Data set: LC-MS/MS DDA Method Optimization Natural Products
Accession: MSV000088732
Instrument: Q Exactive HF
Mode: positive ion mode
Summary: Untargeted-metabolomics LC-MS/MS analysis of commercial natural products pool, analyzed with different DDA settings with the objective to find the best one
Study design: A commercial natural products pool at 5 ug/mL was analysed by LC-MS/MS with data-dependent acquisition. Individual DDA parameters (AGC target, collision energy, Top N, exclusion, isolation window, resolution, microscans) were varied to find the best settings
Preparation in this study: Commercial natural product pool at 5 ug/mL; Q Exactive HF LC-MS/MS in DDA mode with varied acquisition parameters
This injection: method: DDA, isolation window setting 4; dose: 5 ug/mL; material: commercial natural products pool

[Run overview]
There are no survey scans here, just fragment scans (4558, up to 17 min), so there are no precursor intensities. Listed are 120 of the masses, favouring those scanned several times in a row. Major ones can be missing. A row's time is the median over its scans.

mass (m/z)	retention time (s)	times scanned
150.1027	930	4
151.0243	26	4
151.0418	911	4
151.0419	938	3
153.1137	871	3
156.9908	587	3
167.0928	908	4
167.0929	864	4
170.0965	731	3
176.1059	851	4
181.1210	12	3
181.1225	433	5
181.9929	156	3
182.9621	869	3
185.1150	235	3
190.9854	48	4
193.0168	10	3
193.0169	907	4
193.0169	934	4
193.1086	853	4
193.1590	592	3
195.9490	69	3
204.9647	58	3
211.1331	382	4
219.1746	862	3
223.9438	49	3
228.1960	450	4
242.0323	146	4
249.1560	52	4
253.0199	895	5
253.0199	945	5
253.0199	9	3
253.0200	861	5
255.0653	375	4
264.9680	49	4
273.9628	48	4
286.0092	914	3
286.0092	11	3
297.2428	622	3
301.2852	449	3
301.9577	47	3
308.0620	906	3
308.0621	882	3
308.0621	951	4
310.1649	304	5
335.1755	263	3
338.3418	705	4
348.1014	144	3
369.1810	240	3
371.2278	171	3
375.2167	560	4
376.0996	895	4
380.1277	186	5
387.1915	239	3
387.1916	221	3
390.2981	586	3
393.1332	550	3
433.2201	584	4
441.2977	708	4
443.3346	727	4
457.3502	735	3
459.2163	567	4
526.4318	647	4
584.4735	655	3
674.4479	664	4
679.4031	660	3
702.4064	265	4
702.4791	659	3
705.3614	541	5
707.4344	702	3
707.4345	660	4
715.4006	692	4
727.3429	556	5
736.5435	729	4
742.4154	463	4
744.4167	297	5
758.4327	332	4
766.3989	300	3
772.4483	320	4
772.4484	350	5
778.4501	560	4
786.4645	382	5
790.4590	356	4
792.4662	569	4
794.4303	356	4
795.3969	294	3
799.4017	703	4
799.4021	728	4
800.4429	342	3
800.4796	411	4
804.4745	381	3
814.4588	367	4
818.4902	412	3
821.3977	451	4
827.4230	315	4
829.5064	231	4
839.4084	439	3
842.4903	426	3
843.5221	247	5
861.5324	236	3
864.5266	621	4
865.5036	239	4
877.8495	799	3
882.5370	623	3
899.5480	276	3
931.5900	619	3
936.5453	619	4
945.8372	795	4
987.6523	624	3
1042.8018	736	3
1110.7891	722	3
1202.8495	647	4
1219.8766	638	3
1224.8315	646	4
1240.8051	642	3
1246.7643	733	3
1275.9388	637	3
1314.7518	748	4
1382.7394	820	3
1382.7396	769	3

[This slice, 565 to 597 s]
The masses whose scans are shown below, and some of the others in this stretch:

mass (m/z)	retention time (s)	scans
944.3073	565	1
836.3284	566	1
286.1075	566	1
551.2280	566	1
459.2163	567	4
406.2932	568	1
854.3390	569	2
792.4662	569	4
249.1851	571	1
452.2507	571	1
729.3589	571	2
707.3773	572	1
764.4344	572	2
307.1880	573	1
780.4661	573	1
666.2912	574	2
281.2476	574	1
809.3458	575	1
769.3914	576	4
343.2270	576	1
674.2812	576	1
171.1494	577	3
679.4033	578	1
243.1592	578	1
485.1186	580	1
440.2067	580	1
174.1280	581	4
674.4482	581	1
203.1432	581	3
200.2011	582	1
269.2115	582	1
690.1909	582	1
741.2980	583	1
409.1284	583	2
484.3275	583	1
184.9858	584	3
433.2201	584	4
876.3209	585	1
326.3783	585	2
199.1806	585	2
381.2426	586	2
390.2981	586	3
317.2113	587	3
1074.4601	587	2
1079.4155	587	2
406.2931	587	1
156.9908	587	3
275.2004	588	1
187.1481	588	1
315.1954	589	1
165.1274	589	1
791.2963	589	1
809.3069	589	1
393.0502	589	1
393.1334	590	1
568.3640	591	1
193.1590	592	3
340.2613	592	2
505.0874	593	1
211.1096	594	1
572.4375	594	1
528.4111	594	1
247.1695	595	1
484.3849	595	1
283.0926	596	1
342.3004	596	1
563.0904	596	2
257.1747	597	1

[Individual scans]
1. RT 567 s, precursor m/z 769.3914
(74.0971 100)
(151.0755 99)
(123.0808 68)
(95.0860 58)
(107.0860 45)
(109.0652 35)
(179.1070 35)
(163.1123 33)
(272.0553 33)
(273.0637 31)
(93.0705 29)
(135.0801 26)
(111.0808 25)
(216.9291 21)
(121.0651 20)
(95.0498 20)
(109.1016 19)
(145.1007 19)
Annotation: C41H57N2O12+; most likely C41H56N2O12 as [M+H]+. No structure assigned.
Assigned peaks: 74.0971 C4H12N+; 93.0705 C7H9+; 95.0498 C6H7O+; 95.0860 C7H11+; 107.0860 C8H11+; 109.0652 C7H9O+; 109.1016 C8H13+; 111.0808 C7H11O+; 121.0651 C8H9O+; 123.0808 C8H11O+; 135.0801 C9H11O+; 145.1007 C11H13+; 151.0755 C9H11O2+; 163.1123 C11H15O+; 179.1070 C11H15O2+; 272.0553 C14H10NO5+; 273.0637 C14H11NO5+•
Structure candidates for C41H56N2O12 [M+H]+, most likely first: CCN(CC)C(=O)COc1cc2c(O)c3c(O)c(C)c4c(c13)C(=O)C(C)(OC=CC(OC)C(C)C(O)C(C)C(O)C(C)C(O)C(C)C=CC=C(C)C(=O)N2)O4 0.29; CCCNCc1c2c(O)c3c(O)c(C)c4c(c3c1O)C(=O)C(C)(OC=CC(OC)C(C)C(OC(C)=O)C(C)C(O)C(C)C(O)C(C)C=CC=C(C)C(=O)N2)O4 0.07; not listed 0.64

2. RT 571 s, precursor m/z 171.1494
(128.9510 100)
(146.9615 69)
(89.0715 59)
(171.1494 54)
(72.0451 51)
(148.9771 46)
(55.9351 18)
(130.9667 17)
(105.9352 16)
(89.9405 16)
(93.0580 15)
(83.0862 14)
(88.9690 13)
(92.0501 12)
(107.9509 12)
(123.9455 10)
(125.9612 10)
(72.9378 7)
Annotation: Tentative composition C9H19N2O+.

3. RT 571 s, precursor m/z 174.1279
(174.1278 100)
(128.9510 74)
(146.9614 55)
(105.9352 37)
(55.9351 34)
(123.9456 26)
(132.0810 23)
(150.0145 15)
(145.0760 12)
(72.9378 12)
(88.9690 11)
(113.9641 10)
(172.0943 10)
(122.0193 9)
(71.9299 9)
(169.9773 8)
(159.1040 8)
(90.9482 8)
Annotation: Tentative composition C12H16N+. Much of the strong signal is not assigned to this ion.

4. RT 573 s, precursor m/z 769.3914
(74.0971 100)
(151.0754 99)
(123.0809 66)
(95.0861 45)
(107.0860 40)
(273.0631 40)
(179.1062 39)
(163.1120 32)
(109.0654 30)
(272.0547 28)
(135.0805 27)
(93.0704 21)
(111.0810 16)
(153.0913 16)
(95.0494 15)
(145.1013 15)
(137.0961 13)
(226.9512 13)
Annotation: C41H57N2O12+; most likely C41H56N2O12 as [M+H]+. No structure assigned.
Assigned peaks: 74.0971 C4H12N+; 93.0704 C7H9+; 95.0494 C6H7O+; 95.0861 C7H11+; 107.0860 C8H11+; 109.0654 C7H9O+; 111.0810 C7H11O+; 123.0809 C8H11O+; 135.0805 C9H11O+; 137.0961 C9H13O+; 145.1013 C11H13+; 151.0754 C9H11O2+; 153.0913 C9H13O2+; 163.1120 C11H15O+; 179.1062 C11H15O2+; 273.0631 C14H11NO5+•
Structure candidates for C41H56N2O12 [M+H]+, most likely first: CCN(CC)C(=O)COc1cc2c(O)c3c(O)c(C)c4c(c13)C(=O)C(C)(OC=CC(OC)C(C)C(O)C(C)C(O)C(C)C(O)C(C)C=CC=C(C)C(=O)N2)O4 0.29; CCCNCc1c2c(O)c3c(O)c(C)c4c(c3c1O)C(=O)C(C)(OC=CC(OC)C(C)C(OC(C)=O)C(C)C(O)C(C)C(O)C(C)C=CC=C(C)C(=O)N2)O4 0.07; not listed 0.64

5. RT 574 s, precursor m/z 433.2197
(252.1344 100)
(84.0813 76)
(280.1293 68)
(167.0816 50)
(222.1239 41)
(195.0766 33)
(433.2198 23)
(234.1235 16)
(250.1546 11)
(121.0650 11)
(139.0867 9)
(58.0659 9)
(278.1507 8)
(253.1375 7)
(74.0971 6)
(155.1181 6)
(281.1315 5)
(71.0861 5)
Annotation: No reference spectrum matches. Formula candidates: C20H29N6O5+ 0.28. Fragments with one fitting formula: 167.0816 C8H11N2O2+, 155.1181 C8H15N2O+, 139.0867 C7H11N2O+, 121.0650 C8H9O+, 84.0813 C5H10N+, 71.0861 C5H11+.

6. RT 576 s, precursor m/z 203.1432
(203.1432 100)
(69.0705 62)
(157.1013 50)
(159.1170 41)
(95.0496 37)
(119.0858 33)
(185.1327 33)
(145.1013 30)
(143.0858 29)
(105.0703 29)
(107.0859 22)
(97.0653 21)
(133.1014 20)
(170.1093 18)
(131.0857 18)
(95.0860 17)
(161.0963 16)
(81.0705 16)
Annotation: Composition C14H19O+; not identified further.
Assigned peaks: 69.0705 C5H9+; 81.0705 C6H9+; 95.0496 C6H7O+; 95.0860 C7H11+; 97.0653 C6H9O+; 105.0703 C8H9+ loss of C6H10O; 107.0859 C8H11+ loss of C6H8O; 119.0858 C9H11+ loss of C5H8O; 131.0857 C10H11+ loss of C4H8O; 133.1014 C10H13+ loss of C4H6O; 143.0858 C11H11+ loss of C3H8O; 145.1013 C11H13+ loss of C3H6O; 157.1013 C12H13+ loss of C2H6O; 159.1170 C12H15+ loss of C2H4O; 161.0963 C11H13O+ loss of C3H6; 170.1093 C13H14+•; 185.1327 C14H17+ loss of H2O; 203.1432 C14H19O+ precursor

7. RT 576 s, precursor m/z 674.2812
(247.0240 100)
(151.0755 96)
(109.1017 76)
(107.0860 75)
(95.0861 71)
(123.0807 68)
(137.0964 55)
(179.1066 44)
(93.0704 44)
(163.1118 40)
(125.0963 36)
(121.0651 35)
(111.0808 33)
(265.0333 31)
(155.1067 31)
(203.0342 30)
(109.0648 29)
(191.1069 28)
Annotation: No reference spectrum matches. Formula candidates: C34H44NO13+ 0.53. Under C34H44NO13+: fragment formulas: 247.0240 C12H7O6+, 203.0342 C11H7O4+, 191.1069 C12H15O2+, 179.1066 C11H15O2+, 163.1118 C11H15O+, 155.1067 C9H15O2+, 151.0755 C9H11O2+, 137.0964 C9H13O+, 125.0963 C8H13O+, 123.0807 C8H11O+, 121.0651 C8H9O+, 111.0808 C7H11O+, 109.1017 C8H13+, 109.0648 C7H9O+, 107.0860 C8H11+, 95.0861 C7H11+, 93.0704 C7H9+.

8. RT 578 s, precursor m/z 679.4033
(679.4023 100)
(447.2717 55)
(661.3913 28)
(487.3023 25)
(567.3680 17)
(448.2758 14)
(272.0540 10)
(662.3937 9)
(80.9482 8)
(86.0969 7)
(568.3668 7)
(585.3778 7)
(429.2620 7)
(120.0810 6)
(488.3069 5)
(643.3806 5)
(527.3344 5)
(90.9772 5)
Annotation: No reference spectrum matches. No confident formula. Fragments with one fitting formula: 120.0810 C8H10N+, 86.0969 C5H12N+.

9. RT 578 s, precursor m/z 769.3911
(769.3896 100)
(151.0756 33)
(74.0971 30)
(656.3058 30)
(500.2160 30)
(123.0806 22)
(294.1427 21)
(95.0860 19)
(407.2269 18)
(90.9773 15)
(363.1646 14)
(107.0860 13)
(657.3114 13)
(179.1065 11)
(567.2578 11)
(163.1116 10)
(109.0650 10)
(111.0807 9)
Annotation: C41H57N2O12+; most likely C41H56N2O12 as [M+H]+. No structure assigned. A better scan would help confirm this.
Assigned peaks: 74.0971 C4H12N+; 95.0860 C7H11+; 107.0860 C8H11+; 109.0650 C7H9O+; 111.0807 C7H11O+; 123.0806 C8H11O+; 151.0756 C9H11O2+; 163.1116 C11H15O+; 179.1065 C11H15O2+; 363.1646 C16H27O9+; 500.2160 C26H32N2O8+•; 656.3058 C35H46NO11+; 769.3896 C41H57N2O12+ precursor
Structure candidates for C41H56N2O12 [M+H]+, most likely first: CCN(CC)C(=O)COc1cc2c(O)c3c(O)c(C)c4c(c13)C(=O)C(C)(OC=CC(OC)C(C)C(O)C(C)C(O)C(C)C(O)C(C)C=CC=C(C)C(=O)N2)O4 0.21; CCCNCc1c2c(O)c3c(O)c(C)c4c(c3c1O)C(=O)C(C)(OC=CC(OC)C(C)C(OC(C)=O)C(C)C(O)C(C)C(O)C(C)C=CC=C(C)C(=O)N2)O4 0.05; not listed 0.74

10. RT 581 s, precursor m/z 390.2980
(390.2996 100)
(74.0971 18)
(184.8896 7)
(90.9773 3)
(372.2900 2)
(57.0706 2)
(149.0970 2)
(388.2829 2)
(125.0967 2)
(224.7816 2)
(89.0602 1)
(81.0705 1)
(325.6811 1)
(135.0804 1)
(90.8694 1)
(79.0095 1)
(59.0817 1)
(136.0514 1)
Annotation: Tentative composition C24H40NO3+.
Assigned peaks: 57.0706 C4H9+; 74.0971 C4H12N+; 81.0705 C6H9+; 125.0967 C8H13O+; 135.0804 C9H11O+; 149.0970 C10H13O+; 372.2900 C24H38NO2+ loss of H2O; 390.2996 C24H40NO3+ precursor

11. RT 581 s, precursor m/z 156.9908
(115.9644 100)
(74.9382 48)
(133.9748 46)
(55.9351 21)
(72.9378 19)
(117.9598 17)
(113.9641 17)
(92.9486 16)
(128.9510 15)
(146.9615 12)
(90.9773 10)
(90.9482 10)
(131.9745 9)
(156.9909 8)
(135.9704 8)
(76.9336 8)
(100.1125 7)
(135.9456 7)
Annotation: Likely inorganic or metal-containing ion.

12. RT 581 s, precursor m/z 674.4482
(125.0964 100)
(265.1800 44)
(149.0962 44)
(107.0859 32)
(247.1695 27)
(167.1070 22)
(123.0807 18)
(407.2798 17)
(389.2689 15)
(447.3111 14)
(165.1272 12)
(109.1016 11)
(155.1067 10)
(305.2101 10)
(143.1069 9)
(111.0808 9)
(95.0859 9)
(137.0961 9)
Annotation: Tentatively Monensin B, COC(C(C)C(=O)O)C(C)C1OC2(CCC(C)(C3CCC(C)(C4OC(C5OC(O)(CO)C(C)CC5C)CC4C)O3)O2)CC(O)C1C or a related isomer (C35H60O11, [M+NH4]+).
Assigned peaks: 95.0859 C7H11+; 107.0859 C8H11+; 109.1016 C8H13+; 111.0808 C7H11O+; 123.0807 C8H11O+; 125.0964 C8H13O+; 137.0961 C9H13O+; 143.1069 C8H15O2+; 149.0962 C10H13O+; 155.1067 C9H15O2+; 165.1272 C11H17O+; 167.1070 C10H15O2+; 247.1695 C16H23O2+; 265.1800 C16H25O3+; 407.2798 C24H39O5+
Structure candidates for C35H60O11 [M+NH4]+, most likely first: Monensin B, COC(C(C)C(=O)O)C(C)C1OC2(CCC(C)(C3CCC(C)(C4OC(C5OC(O)(CO)C(C)CC5C)CC4C)O3)O2)CC(O)C1C 0.24; CCC1(C2OC(C3OC(O)(CO)C(C)CC3C)CC2C)CCC(C2(C)CCC3(CC(O)C(C)C(C(C)C(O)C(C)C(=O)O)O3)O2)O1 0.05; not listed 0.71

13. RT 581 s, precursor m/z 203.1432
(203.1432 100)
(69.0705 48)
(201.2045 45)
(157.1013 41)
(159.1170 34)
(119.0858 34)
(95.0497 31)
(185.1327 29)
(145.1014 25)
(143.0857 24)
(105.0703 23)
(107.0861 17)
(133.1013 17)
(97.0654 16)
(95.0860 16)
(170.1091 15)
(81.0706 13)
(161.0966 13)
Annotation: Composition C14H19O+; not identified further.
Assigned peaks: 69.0705 C5H9+; 81.0706 C6H9+; 95.0497 C6H7O+; 95.0860 C7H11+; 97.0654 C6H9O+; 105.0703 C8H9+ loss of C6H10O; 107.0861 C8H11+ loss of C6H8O; 119.0858 C9H11+ loss of C5H8O; 133.1013 C10H13+ loss of C4H6O; 143.0857 C11H11+ loss of C3H8O; 145.1014 C11H13+ loss of C3H6O; 157.1013 C12H13+ loss of C2H6O; 159.1170 C12H15+ loss of C2H4O; 161.0966 C11H13O+ loss of C3H6; 170.1091 C13H14+•; 185.1327 C14H17+ loss of H2O; 203.1432 C14H19O+ precursor

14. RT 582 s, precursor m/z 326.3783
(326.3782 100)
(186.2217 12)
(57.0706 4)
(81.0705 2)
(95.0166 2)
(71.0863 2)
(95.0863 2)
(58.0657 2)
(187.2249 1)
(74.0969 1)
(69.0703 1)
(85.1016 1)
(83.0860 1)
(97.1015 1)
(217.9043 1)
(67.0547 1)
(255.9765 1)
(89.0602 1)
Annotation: Composition C22H48N+; not identified further. Likely class: Organonitrogen compounds.
Assigned peaks: 57.0706 C4H9+; 58.0657 C3H8N+; 69.0703 C5H9+; 71.0863 C5H11+; 74.0969 C4H12N+; 83.0860 C6H11+; 85.1016 C6H13+; 97.1015 C7H13+; 186.2217 C12H28N+; 326.3782 C22H48N+ precursor

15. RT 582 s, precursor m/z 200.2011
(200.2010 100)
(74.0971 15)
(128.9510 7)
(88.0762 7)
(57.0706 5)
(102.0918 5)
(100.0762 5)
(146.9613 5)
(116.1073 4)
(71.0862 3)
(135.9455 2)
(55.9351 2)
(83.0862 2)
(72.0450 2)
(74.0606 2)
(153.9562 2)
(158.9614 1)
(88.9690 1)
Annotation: C12H26NO+; most likely C12H25NO as [M+H]+. No structure assigned.
Assigned peaks: 57.0706 C4H9+; 71.0862 C5H11+; 72.0450 C3H6NO+; 74.0606 C3H8NO+; 74.0971 C4H12N+; 83.0862 C6H11+; 88.0762 C4H10NO+; 100.0762 C5H10NO+; 102.0918 C5H12NO+ loss of C7H14; 116.1073 C6H14NO+ loss of C6H12; 200.2010 C12H26NO+ precursor

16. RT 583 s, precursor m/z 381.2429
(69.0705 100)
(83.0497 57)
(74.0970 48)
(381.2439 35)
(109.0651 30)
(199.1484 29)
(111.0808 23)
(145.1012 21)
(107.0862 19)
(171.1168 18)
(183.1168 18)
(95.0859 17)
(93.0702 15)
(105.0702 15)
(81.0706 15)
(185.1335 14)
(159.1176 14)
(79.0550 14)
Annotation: Composition C25H33O3+; not identified further.
Assigned peaks: 69.0705 C5H9+; 79.0550 C6H7+; 81.0706 C6H9+; 83.0497 C5H7O+; 93.0702 C7H9+; 95.0859 C7H11+; 105.0702 C8H9+; 107.0862 C8H11+; 109.0651 C7H9O+; 111.0808 C7H11O+; 145.1012 C11H13+; 159.1176 C12H15+; 171.1168 C13H15+; 183.1168 C14H15+; 185.1335 C14H17+; 199.1484 C15H19+; 381.2439 C25H33O3+ precursor

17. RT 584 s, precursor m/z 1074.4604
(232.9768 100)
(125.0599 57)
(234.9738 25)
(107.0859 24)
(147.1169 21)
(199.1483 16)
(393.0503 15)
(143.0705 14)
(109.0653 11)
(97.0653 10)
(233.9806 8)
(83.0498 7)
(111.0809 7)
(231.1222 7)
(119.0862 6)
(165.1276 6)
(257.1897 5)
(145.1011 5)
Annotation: Putatively Fidaxomicin (C52H74Cl2O18, [M+NH4]+): CCc1c(Cl)c(O)c(Cl)c(O)c1C(=O)OC1C(C)OC(OCC2=CC=CCC(O)C(C)=CC(CC)C(OC3OC(C)(C)C(OC(=O)C(C)C)C(O)C3O)C(C)=CC(C)=CCC(C(C)O)OC2=O)C(OC)C1O Isomers are not excluded.
Assigned peaks: 83.0498 C5H7O+; 97.0653 C6H9O+; 107.0859 C8H11+; 109.0653 C7H9O+; 111.0809 C7H11O+; 119.0862 C9H11+; 125.0599 C7H9O2+; 143.0705 C7H11O3+; 145.1011 C11H13+; 147.1169 C11H15+; 165.1276 C11H17O+; 199.1483 C15H19+; 231.1222 C11H19O5+; 232.9768 C9H7Cl2O3+; 257.1897 C18H25O+; 393.0503 C16H19Cl2O7+

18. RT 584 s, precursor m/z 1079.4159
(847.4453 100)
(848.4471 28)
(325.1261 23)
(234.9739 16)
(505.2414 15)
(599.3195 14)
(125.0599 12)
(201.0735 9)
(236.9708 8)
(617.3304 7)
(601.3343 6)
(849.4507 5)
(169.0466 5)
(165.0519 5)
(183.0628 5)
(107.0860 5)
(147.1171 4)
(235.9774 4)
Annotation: Comes out with scan 17, and the two masses fit one molecule, C52H74Cl2O18, as [M+NH4]+ there and [M+Na]+ here. Fidaxomicin, C52H74Cl2O18, [M+Na]+, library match (level 2). SMILES CCc1c(Cl)c(O)c(Cl)c(O)c1C(=O)OC1C(C)OC(OCC2=CC=CCC(O)C(C)=CC(CC)C(OC3OC(C)(C)C(OC(=O)C(C)C)C(O)C3O)C(C)=CC(C)=CCC(C(C)O)OC2=O)C(OC)C1O Regioisomers cannot be ruled out by MS2.
Assigned peaks: 107.0860 C8H11+; 125.0599 C7H9O2+; 147.1171 C11H15+; 165.0519 C7H10NaO3+; 169.0466 C6H10NaO4+; 183.0628 C7H12NaO4+; 201.0735 C7H14NaO5+; 325.1261 C14H22NaO7+

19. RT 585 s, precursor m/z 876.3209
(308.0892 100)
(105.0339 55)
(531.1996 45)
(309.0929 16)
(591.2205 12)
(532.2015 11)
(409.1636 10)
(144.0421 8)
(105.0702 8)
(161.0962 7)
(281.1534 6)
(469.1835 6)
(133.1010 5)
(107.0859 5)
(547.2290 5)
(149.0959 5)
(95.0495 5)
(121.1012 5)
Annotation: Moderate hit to Paclitaxel, CC(=O)OC1C(=O)C2(C)C(O)CC3OCC3(OC(C)=O)C2C(OC(=O)c2ccccc2)C2(O)CC(OC(=O)C(O)C(NC(=O)c3ccccc3)c3ccccc3)C(C)=C1C2(C)C; C47H51NO14 as [M+Na]+. The formula is firmer than the structure. The isomer Taxol (CC(=O)OC1=C2C(C)C(OC(=O)C(O)C(NC(=O)c3ccccc3)c3ccccc3)CC(O)(C(OC(=O)c3ccccc3)C3C4(OC(C)=O)COC4CC(O)C3(C)C1=O)C2(C)C) fits about as well.
Assigned peaks: 95.0495 C6H7O+; 105.0339 C7H5O+; 105.0702 C8H9+; 107.0859 C8H11+; 121.1012 C9H13+; 133.1010 C10H13+; 308.0892 C16H15NNaO4+; 409.1636 C22H26NaO6+; 469.1835 C24H30NaO8+; 531.1996 C29H32NaO8+; 547.2290 C39H31O3+; 591.2205 C31H36NaO10+

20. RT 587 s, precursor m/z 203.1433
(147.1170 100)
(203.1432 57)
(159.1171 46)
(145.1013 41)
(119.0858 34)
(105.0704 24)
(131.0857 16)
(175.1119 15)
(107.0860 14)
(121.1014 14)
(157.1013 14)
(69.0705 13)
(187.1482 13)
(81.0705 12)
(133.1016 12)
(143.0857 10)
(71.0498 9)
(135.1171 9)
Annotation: Composition C14H19O+; not identified further.
Assigned peaks: 69.0705 C5H9+; 71.0498 C4H7O+; 81.0705 C6H9+; 105.0704 C8H9+ loss of C6H10O; 107.0860 C8H11+ loss of C6H8O; 119.0858 C9H11+ loss of C5H8O; 121.1014 C9H13+ loss of C5H6O; 131.0857 C10H11+ loss of C4H8O; 133.1016 C10H13+ loss of C4H6O; 135.1171 C10H15+ loss of C4H4O; 143.0857 C11H11+ loss of C3H8O; 145.1013 C11H13+ loss of C3H6O; 147.1170 C11H15+ loss of C3H4O; 157.1013 C12H13+ loss of C2H6O; 159.1171 C12H15+ loss of C2H4O; 175.1119 C12H15O+ loss of C2H4; 203.1432 C14H19O+ precursor

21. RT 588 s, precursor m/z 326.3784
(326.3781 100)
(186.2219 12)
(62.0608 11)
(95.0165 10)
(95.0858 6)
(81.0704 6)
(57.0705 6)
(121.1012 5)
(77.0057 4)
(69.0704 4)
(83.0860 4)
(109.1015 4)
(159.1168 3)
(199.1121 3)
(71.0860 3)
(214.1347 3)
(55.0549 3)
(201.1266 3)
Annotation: Tentative composition C22H48N+.

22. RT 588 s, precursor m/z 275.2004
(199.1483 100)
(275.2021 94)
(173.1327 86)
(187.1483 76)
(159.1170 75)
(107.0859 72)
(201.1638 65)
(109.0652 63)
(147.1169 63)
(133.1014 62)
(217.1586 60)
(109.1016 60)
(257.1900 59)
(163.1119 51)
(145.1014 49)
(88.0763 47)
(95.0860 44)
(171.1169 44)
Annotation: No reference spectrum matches. No confident formula. Neutral losses: H2O to 257.1900. Fragments with one fitting formula: 173.1327 C13H17+, 171.1169 C13H15+, 163.1119 C11H15O+, 159.1170 C12H15+, 147.1169 C11H15+, 145.1014 C11H13+, 133.1014 C10H13+, 109.1016 C8H13+, 109.0652 C7H9O+, 107.0859 C8H11+, 95.0860 C7H11+.

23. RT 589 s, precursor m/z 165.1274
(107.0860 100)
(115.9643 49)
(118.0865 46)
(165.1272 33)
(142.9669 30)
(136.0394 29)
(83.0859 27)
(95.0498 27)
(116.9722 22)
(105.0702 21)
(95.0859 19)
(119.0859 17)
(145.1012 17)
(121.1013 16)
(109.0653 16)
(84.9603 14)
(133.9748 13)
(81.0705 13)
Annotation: Composition C11H17O+; not identified further.
Assigned peaks: 81.0705 C6H9+ loss of C5H8O; 83.0859 C6H11+ loss of C5H6O; 95.0498 C6H7O+ loss of C5H10; 95.0859 C7H11+ loss of C4H6O; 105.0702 C8H9+ loss of C3H8O; 107.0860 C8H11+ loss of C3H6O; 109.0653 C7H9O+ loss of C4H8; 119.0859 C9H11+ loss of C2H6O; 121.1013 C9H13+ loss of C2H4O; 165.1272 C11H17O+ precursor
Structure candidates for C11H16O [M+H]+, most likely first: Jasmone, CCC=CCC1=C(C)CCC1=O 0.11; not listed 0.89

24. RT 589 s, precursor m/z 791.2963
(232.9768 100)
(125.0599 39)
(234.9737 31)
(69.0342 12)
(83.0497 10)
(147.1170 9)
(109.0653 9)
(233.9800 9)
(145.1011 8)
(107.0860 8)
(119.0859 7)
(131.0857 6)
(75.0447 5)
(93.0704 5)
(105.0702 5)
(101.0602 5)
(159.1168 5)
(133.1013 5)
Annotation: Tentative composition C41H53Cl2O11+. This ion alone may not settle the call.
Assigned peaks: 69.0342 C4H5O+; 75.0447 C3H7O2+; 83.0497 C5H7O+; 93.0704 C7H9+; 101.0602 C5H9O2+; 105.0702 C8H9+; 107.0860 C8H11+; 109.0653 C7H9O+; 119.0859 C9H11+; 125.0599 C7H9O2+; 131.0857 C10H11+; 133.1013 C10H13+; 145.1011 C11H13+; 147.1170 C11H15+; 159.1168 C12H15+; 232.9768 C9H7Cl2O3+

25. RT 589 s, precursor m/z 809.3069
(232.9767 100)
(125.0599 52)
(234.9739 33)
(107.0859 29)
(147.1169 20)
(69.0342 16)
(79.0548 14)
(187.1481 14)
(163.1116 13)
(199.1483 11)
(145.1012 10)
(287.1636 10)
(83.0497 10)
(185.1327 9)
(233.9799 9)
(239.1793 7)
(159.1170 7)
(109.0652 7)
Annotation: Tentatively CCc1c(Cl)c(O)c(Cl)c(O)c1C(=O)OC1C(C)OC(OCC2=CC=CCC(O)C(C)=CC(CC)C=C(C)C=C(C)C3CC(OC2=O)C(C)O3)C(OC)C1O or a related isomer (C41H54Cl2O12, [M+H]+).
Assigned peaks: 69.0342 C4H5O+; 79.0548 C6H7+; 83.0497 C5H7O+; 107.0859 C8H11+; 109.0652 C7H9O+; 125.0599 C7H9O2+; 145.1012 C11H13+; 147.1169 C11H15+; 159.1170 C12H15+; 163.1116 C11H15O+; 185.1327 C14H17+; 187.1481 C14H19+; 199.1483 C15H19+; 232.9767 C9H7Cl2O3+; 239.1793 C18H23+

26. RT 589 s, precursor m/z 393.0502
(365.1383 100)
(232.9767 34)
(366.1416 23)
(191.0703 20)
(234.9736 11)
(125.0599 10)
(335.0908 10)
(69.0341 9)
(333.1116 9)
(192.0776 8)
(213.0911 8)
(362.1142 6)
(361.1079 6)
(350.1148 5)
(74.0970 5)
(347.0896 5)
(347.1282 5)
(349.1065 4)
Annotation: Tentative composition C16H19Cl2O7+. A better scan would help confirm this. Much of the strong signal is not assigned to this ion.

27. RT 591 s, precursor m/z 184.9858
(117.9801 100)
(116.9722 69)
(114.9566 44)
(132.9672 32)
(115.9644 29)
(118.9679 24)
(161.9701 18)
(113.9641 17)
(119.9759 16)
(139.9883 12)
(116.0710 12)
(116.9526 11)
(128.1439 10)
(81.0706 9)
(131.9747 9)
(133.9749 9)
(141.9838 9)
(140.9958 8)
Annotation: Likely inorganic or metal-containing ion.

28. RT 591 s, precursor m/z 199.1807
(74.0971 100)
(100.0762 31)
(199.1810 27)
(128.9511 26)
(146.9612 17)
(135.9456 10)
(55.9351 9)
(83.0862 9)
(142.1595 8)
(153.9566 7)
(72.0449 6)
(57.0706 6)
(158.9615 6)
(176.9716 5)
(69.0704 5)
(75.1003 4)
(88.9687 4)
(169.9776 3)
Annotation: C11H23N2O+; most likely C11H22N2O as [M+H]+. No structure assigned.
Assigned peaks: 57.0706 C4H9+; 69.0704 C5H9+; 72.0449 C3H6NO+; 74.0971 C4H12N+; 83.0862 C6H11+; 100.0762 C5H10NO+ loss of C6H13N; 142.1595 C9H20N+ loss of C2H3NO; 199.1810 C11H23N2O+ precursor
Structure candidates for C11H22N2O [M+H]+, most likely first: 3-cyclohexyl-1,1-diethylurea, CCN(CC)C(=O)NC1CCCCC1 0.45; not listed 0.55

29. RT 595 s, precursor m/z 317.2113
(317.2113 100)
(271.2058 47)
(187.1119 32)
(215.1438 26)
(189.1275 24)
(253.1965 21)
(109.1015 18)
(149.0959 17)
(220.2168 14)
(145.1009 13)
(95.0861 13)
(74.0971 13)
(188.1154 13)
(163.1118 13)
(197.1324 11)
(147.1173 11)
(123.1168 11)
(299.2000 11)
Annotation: Composition C20H29O3+; not identified further.
Assigned peaks: 95.0861 C7H11+; 109.1015 C8H13+; 123.1168 C9H15+; 145.1009 C11H13+; 147.1173 C11H15+; 149.0959 C10H13O+; 163.1118 C11H15O+; 187.1119 C13H15O+; 189.1275 C13H17O+; 197.1324 C15H17+; 215.1438 C15H19O+; 271.2058 C19H27O+ loss of CH2O2; 317.2113 C20H29O3+ precursor

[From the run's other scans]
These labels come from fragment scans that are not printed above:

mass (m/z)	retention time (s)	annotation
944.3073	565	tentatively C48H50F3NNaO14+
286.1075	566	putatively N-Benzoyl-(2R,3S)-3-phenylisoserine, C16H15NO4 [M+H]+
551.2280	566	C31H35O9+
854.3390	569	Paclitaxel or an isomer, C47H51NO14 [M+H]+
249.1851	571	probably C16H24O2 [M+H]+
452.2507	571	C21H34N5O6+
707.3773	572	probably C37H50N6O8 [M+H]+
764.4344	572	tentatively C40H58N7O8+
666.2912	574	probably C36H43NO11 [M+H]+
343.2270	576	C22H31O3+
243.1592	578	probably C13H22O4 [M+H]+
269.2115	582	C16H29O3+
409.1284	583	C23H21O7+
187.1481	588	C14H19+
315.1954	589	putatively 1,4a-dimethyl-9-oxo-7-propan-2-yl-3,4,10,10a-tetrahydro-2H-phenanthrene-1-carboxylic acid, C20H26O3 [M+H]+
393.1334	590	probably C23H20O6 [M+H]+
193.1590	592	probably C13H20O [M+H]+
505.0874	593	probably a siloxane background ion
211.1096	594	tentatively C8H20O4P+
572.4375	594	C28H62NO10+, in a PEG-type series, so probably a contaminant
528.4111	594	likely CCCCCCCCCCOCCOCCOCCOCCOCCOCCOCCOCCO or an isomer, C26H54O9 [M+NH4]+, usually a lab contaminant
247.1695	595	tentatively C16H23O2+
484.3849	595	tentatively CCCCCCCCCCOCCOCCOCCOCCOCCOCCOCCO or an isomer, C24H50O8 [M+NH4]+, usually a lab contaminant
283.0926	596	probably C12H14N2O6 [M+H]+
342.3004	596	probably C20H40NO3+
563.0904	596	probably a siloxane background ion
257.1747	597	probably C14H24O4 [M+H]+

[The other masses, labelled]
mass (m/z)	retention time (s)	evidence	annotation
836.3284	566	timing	probably [M+H-H2O]+ of the molecule that gives 854.3390 (Paclitaxel or an isomer)
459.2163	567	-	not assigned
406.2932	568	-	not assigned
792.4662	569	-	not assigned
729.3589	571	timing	probably [M+Na]+ of the molecule that gives 707.3773 (C37H50N6O8)
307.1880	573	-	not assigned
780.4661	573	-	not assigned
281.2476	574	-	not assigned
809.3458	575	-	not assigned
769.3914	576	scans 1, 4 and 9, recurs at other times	probably C41H56N2O12 [M+H]+ (perhaps background, or a peak's tail)
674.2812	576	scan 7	not assigned
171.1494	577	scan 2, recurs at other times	tentatively C9H19N2O+ (perhaps background, or a peak's tail)
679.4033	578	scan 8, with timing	probably [M+Na]+ of the molecule that gives 674.4482 (tentatively Monensin B or an isomer)
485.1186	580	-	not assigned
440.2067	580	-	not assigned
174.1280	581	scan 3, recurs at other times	tentatively C12H16N+ (the spectrum may be mixed) (perhaps background, or a peak's tail)
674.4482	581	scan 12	tentatively Monensin B or an isomer, C35H60O11 [M+NH4]+
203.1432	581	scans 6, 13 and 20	C14H19O+
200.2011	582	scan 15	probably C12H25NO [M+H]+
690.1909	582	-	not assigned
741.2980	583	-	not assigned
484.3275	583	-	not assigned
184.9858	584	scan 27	probably an inorganic or metal-containing ion
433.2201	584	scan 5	not assigned
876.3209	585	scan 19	tentatively Paclitaxel or an isomer, C47H51NO14 [M+Na]+
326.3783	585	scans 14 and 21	C22H48N+
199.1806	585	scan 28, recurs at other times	probably C11H22N2O [M+H]+ (perhaps background, or a peak's tail)
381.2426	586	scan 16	C25H33O3+
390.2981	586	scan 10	tentatively C24H40NO3+
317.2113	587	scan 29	C20H29O3+
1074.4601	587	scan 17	putatively Fidaxomicin or an isomer, C52H74Cl2O18 [M+NH4]+
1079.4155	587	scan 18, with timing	probably [M+Na]+ of the molecule that gives 1074.4601 (putatively Fidaxomicin or an isomer)
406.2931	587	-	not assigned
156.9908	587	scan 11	probably an inorganic or metal-containing ion
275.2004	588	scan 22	not assigned
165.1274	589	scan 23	C11H17O+
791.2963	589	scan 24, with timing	probably [M+H-H2O]+ of the molecule that gives 809.3069 (C41H54Cl2O12)
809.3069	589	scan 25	tentatively CCc1c(Cl)c(O)c(Cl)c(O)c1C(=O)OC1C(C)OC(OCC2=CC=CCC(O)C(C)=CC(CC)C=C(C)C=C(C)C3CC(OC2=O)C(C)O3)C(OC)C1O or an isomer, C41H54Cl2O12 [M+H]+
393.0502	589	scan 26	tentatively C16H19Cl2O7+ (the spectrum may be mixed)
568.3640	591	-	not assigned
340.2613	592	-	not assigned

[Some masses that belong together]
- At 569 s, 2 masses probably come from one molecule, Paclitaxel or an isomer (C47H51NO14): 854.3390 [M+H]+ and 836.3284 [M+H-H2O]+.
- At 572 s, 2 masses probably come from one molecule, C37H50N6O8: 707.3773 [M+H]+ and 729.3589 [M+Na]+.
- At 581 s, 2 masses probably come from one molecule, tentatively Monensin B or an isomer (C35H60O11): 674.4482 [M+NH4]+ and 679.4033 [M+Na]+.
- At 587 s, 2 masses probably come from one molecule, putatively Fidaxomicin or an isomer (C52H74Cl2O18): 1074.4601 [M+NH4]+ and 1079.4155 [M+Na]+.
- At 589 s, 2 masses probably come from one molecule, tentatively CCc1c(Cl)c(O)c(Cl)c(O)c1C(=O)OC1C(C)OC(OCC2=CC=CCC(O)C(C)=CC(CC)C=C(C)C=C(C)C3CC(OC2=O)C(C)O3)C(OC)C1O or an isomer (C41H54Cl2O12): 809.3069 [M+H]+ and 791.2963 [M+H-H2O]+.